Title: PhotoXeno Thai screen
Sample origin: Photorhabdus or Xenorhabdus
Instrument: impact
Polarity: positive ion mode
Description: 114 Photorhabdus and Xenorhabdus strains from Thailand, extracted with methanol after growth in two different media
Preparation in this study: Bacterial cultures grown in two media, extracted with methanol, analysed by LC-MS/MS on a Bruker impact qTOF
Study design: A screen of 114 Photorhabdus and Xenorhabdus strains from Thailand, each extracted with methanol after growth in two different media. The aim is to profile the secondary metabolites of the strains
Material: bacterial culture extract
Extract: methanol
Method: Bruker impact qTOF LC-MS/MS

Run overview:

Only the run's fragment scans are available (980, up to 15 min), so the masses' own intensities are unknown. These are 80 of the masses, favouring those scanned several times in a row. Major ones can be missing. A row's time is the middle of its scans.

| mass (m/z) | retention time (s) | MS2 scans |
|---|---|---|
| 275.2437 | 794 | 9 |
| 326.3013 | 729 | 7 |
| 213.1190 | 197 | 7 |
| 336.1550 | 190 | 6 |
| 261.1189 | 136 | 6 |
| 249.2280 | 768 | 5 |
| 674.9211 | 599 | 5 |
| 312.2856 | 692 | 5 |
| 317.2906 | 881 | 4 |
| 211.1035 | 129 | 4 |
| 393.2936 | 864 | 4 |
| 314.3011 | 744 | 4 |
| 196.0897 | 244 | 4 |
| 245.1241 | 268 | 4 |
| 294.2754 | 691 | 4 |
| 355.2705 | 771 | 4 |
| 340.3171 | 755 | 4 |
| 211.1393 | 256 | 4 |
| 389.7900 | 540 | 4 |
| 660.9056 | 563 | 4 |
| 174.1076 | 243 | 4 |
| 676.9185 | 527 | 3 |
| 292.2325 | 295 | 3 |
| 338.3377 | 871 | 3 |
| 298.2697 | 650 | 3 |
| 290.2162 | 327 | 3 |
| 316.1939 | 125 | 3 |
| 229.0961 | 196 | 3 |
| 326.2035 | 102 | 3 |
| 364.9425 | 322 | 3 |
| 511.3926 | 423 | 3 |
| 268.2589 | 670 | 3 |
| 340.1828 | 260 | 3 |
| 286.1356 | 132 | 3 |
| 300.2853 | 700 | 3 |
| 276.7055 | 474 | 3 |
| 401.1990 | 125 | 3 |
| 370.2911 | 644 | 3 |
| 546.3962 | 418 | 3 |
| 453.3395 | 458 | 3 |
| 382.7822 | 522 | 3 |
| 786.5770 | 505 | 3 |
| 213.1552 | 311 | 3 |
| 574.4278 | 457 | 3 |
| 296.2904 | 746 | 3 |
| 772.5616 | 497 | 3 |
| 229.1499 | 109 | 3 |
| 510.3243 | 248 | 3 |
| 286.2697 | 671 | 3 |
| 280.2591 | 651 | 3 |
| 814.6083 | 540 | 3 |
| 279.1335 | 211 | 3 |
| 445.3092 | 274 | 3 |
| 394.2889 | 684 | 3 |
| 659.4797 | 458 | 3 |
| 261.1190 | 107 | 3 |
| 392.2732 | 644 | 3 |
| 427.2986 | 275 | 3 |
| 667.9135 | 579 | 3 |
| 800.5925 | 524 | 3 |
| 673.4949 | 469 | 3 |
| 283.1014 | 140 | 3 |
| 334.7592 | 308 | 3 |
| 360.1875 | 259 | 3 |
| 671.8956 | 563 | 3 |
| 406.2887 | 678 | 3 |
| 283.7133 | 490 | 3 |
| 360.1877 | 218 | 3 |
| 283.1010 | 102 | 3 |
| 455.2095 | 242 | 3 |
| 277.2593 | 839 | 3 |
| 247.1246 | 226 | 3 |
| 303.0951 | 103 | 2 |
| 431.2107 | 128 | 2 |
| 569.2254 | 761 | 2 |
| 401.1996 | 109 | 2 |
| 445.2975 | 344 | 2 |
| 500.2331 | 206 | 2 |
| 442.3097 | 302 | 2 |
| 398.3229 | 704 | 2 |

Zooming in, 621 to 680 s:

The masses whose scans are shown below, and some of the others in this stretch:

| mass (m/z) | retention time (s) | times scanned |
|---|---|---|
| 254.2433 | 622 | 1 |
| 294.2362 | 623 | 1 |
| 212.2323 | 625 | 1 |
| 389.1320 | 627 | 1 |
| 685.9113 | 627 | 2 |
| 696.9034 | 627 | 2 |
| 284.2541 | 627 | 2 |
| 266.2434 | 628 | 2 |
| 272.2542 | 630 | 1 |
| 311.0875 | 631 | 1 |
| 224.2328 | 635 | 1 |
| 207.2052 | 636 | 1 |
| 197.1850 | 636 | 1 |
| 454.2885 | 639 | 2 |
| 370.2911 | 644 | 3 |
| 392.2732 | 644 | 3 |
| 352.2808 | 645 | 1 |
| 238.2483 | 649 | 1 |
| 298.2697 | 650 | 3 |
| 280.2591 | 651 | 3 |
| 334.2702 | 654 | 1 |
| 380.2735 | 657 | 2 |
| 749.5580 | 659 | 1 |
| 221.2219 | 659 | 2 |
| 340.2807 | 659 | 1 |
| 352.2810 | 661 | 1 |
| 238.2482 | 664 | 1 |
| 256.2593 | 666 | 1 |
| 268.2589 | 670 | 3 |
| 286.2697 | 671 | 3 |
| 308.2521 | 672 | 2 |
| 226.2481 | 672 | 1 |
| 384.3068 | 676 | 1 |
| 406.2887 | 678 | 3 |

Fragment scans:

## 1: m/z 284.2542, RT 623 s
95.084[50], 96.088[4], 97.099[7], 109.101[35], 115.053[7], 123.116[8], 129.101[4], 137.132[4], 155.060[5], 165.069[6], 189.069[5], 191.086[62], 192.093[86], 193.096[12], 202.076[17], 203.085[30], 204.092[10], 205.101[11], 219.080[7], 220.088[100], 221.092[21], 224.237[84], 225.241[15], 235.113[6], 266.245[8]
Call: Ion formula C17H34NO2+; adduct and structure open. This scan alone may not settle the call. Some main peaks are unassigned, so the spectrum may be mixed.

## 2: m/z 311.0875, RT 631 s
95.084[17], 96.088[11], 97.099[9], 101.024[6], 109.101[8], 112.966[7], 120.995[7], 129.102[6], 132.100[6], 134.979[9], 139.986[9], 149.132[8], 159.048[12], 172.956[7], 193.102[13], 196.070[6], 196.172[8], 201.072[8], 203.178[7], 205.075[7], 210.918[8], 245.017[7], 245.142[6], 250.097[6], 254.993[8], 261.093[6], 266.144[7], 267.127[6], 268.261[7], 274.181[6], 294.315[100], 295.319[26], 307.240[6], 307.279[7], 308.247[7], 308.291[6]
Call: Low-mass fragments fit 97.099 C7H13+.

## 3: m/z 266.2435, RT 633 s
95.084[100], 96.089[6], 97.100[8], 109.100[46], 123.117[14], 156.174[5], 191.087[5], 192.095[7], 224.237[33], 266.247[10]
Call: Tentative composition C17H32NO+. This scan alone may not settle the call.
Peak assignments:
266.247 = C17H32NO+ (precursor)
224.237 = C15H30N+ (C2H2O lost)
156.174 = C10H22N+ (C7H10O lost)
123.117 = C9H15+ (C8H17NO lost)
109.100 = C8H13+ (C9H19NO lost)
97.100 = C7H13+ (C10H19NO lost)
95.084 = C7H11+ (C10H21NO lost)

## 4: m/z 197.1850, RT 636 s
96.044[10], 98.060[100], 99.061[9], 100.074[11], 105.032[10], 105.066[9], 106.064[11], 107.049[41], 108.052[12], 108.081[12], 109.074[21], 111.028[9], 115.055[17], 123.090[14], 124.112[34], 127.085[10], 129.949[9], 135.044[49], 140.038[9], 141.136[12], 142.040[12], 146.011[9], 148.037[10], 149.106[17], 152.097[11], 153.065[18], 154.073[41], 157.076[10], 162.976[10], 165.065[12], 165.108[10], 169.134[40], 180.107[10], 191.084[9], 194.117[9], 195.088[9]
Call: No confident match or formula.

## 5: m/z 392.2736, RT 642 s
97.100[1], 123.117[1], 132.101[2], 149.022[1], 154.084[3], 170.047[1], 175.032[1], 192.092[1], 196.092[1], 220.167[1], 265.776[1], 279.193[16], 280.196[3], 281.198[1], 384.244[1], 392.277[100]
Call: Likely formula C21H39NO4 ([M+Na]+, ion C21H39NNaO4+). Class: Carboxylic acids and derivatives. This ion alone may not settle the call.
Peak assignments:
392.277 = C21H39NNaO4+ (precursor)
196.092 = C8H15NNaO3+ (C13H24O lost)
132.101 = C6H14NO2+
123.117 = C9H15+
97.100 = C7H13+

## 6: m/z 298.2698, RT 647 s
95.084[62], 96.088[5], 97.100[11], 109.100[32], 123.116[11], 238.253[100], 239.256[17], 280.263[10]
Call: Likely formula C18H35NO2 ([M+H]+, ion C18H36NO2+).
Peak assignments:
280.263 = C18H34NO+ (H2O lost)
238.253 = C16H32N+ (C2H4O2 lost)
123.116 = C9H15+ (C9H21NO2 lost)
109.100 = C8H13+ (C10H23NO2 lost)
97.100 = C7H13+
95.084 = C7H11+
Ranked candidates for C18H35NO2 [M+H]+:
CC(=O)NCCCCCCCC=CCCCCCCCO (in silico), p=12%
C=CCCCCCCCCCCCC(O)C(C)NC(C)=O (in silico), p=3%
not listed, p=85%

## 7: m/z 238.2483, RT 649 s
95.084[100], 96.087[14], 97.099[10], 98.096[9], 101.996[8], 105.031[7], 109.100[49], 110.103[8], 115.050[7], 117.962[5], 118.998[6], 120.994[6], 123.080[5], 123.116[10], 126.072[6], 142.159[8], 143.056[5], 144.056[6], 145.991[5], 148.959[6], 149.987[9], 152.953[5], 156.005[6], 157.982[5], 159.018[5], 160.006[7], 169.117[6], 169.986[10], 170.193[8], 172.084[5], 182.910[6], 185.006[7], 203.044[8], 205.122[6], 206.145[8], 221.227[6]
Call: Not annotated.

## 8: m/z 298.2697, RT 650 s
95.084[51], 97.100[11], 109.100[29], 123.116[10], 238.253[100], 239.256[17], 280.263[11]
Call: Likely formula C18H35NO2 ([M+H]+, ion C18H36NO2+).
Peak assignments:
280.263 = C18H34NO+ (H2O lost)
238.253 = C16H32N+ (C2H4O2 lost)
123.116 = C9H15+ (C9H21NO2 lost)
109.100 = C8H13+ (C10H23NO2 lost)
97.100 = C7H13+
95.084 = C7H11+
Ranked candidates for C18H35NO2 [M+H]+:
CC(=O)NCCCCCCCC=CCCCCCCCO (in silico), p=12%
C=CCCCCCCCCCCCC(O)C(C)NC(C)=O (in silico), p=3%
not listed, p=85%

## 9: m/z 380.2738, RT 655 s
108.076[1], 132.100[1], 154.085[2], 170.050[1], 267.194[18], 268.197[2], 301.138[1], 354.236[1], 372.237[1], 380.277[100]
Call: [M+Na]+ of C20H39NO4; a weak lead is 3-hydroxytetradecanoyl leucine, CCCCCCCCCCCC(O)CC(=O)NC(CC(C)C)C(=O)O or something close to it.
Peak assignments:
380.277 = C20H39NNaO4+ (precursor)
132.100 = C6H14NO2+
108.076 = C5H11NNa+
Ranked candidates for C20H39NO4 [M+Na]+:
3-hydroxytetradecanoyl leucine, CCCCCCCCCCCC(O)CC(=O)NC(CC(C)C)C(=O)O, p=32%
not listed, p=68%

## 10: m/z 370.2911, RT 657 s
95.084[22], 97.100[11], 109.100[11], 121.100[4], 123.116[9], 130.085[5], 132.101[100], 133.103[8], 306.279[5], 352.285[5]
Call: This mass peaks at the same time as that of scan 5, and together they fit one molecule, C21H39NO4, as [M+Na]+ there and [M+H]+ here. That would make the ion C21H40NO4+.
Peak assignments:
352.285 = C21H38NO3+ (H2O lost)
306.279 = C20H36NO+ (CH2O2 + H2O lost)
132.101 = C6H14NO2+
130.085 = C6H12NO2+
123.116 = C9H15+
121.100 = C9H13+
109.100 = C8H13+
97.100 = C7H13+
95.084 = C7H11+

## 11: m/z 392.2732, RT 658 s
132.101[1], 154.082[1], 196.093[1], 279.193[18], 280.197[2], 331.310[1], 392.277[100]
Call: Tentative composition C21H39NNaO4+. This ion alone may not settle the call.
Peak assignments:
392.277 = C21H39NNaO4+ (precursor)
154.082 = C6H13NNaO2+
132.101 = C6H14NO2+

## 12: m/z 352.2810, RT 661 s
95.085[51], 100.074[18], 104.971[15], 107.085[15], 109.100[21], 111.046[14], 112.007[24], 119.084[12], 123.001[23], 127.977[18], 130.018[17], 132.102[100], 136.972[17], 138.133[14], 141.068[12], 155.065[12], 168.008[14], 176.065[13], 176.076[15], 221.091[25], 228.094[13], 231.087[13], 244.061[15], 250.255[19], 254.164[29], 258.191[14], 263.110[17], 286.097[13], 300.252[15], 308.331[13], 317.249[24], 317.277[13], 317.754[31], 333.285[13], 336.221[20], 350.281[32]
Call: Tentative composition C21H38NO3+. Some main peaks are unassigned, so the spectrum may be mixed.

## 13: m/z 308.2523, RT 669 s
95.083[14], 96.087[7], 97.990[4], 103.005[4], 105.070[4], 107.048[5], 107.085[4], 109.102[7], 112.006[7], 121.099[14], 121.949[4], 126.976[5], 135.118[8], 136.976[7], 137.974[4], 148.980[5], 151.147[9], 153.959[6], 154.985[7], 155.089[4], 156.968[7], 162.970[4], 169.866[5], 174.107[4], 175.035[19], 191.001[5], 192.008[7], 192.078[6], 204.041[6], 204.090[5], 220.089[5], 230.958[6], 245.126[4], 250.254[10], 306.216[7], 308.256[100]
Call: Ion formula C17H35NNaO2+; adduct and structure open. This ion alone may not settle the call.

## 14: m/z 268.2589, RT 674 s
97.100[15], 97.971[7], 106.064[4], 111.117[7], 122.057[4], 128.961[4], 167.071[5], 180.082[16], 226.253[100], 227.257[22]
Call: Ion formula C17H34NO+; adduct and structure open. This scan alone may not settle the call.
Peak assignments:
226.253 = C15H32N+ (C2H2O lost)
111.117 = C8H15+ (C9H19NO lost)
97.100 = C7H13+ (C10H21NO lost)
Ranked candidates for C17H33NO [M+H]+:
CCCCC=CCCCCCCCCCNC(C)=O (in silico), p=13%
not listed, p=87%

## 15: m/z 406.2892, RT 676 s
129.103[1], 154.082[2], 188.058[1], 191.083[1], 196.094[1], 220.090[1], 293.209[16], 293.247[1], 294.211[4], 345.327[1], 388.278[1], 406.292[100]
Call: Likely formula C22H41NO4 ([M+Na]+, ion C22H41NNaO4+). Class: Carboxylic acids and derivatives. This ion alone may not settle the call.
Peak assignments:
406.292 = C22H41NNaO4+ (precursor)
388.278 = C22H39NNaO3+ (H2O lost)
154.082 = C6H13NNaO2+

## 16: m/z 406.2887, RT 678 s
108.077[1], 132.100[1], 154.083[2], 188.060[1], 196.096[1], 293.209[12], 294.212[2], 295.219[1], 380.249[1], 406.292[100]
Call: Likely formula C22H41NO4 ([M+Na]+, ion C22H41NNaO4+). Class: Carboxylic acids and derivatives. This ion alone may not settle the call.
Peak assignments:
406.292 = C22H41NNaO4+ (precursor)
196.096 = C10H14NO3+
154.083 = C6H13NNaO2+
132.100 = C6H14NO2+
108.077 = C5H11NNa+

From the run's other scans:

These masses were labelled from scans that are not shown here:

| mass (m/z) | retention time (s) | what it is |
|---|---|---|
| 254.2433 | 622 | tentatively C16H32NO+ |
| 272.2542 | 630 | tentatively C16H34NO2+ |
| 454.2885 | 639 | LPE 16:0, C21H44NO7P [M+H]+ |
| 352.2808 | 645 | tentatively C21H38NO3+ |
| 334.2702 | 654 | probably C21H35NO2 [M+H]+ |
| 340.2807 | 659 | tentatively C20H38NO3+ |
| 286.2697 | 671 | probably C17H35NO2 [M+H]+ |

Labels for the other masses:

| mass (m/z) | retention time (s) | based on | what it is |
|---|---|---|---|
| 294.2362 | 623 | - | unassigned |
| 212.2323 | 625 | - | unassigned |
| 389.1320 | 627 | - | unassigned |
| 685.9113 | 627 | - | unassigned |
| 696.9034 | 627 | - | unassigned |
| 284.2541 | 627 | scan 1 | probably C17H34NO2+ (the spectrum may be mixed) |
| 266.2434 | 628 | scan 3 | tentatively C17H32NO+ |
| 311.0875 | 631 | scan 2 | unassigned |
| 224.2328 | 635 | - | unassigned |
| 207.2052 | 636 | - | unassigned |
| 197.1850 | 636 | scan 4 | unassigned |
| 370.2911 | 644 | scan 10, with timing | probably [M+H]+ of the molecule that gives 392.2732 (C21H39NO4) |
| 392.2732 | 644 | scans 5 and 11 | probably C21H39NO4 [M+Na]+ |
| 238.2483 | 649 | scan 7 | unassigned |
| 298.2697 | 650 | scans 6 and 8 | probably C18H35NO2 [M+H]+ |
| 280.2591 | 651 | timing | probably [M+H-H2O]+ of the molecule that gives 298.2697 (C18H35NO2) |
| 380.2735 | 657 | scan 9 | tentatively 3-hydroxytetradecanoyl leucine or an isomer, C20H39NO4 [M+Na]+ |
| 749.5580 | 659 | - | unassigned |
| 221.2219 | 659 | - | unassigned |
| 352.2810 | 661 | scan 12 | tentatively C21H38NO3+ (the spectrum may be mixed) |
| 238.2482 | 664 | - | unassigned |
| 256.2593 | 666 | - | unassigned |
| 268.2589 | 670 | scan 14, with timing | probably [M+H-H2O]+ of the molecule that gives 286.2697 (C17H35NO2) |
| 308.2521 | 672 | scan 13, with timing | probably [M+Na]+ of the molecule that gives 286.2697 (C17H35NO2) |
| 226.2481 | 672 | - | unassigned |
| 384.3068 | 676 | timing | probably [M+H]+ of the molecule that gives 406.2887 (C22H41NO4) |
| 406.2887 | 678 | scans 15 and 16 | probably C22H41NO4 [M+Na]+ |

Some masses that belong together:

- At 644 s, 2 masses probably come from one molecule, C21H39NO4: 392.2732 [M+Na]+ and 370.2911 [M+H]+.
- At 650 s, 2 masses probably come from one molecule, C18H35NO2: 298.2697 [M+H]+ and 280.2591 [M+H-H2O]+.
- At 671 s, 3 masses probably come from one molecule, C17H35NO2: 286.2697 [M+H]+, 308.2521 [M+Na]+ and 268.2589 [M+H-H2O]+.
- At 678 s, 2 masses probably come from one molecule, C22H41NO4: 406.2887 [M+Na]+ and 384.3068 [M+H]+.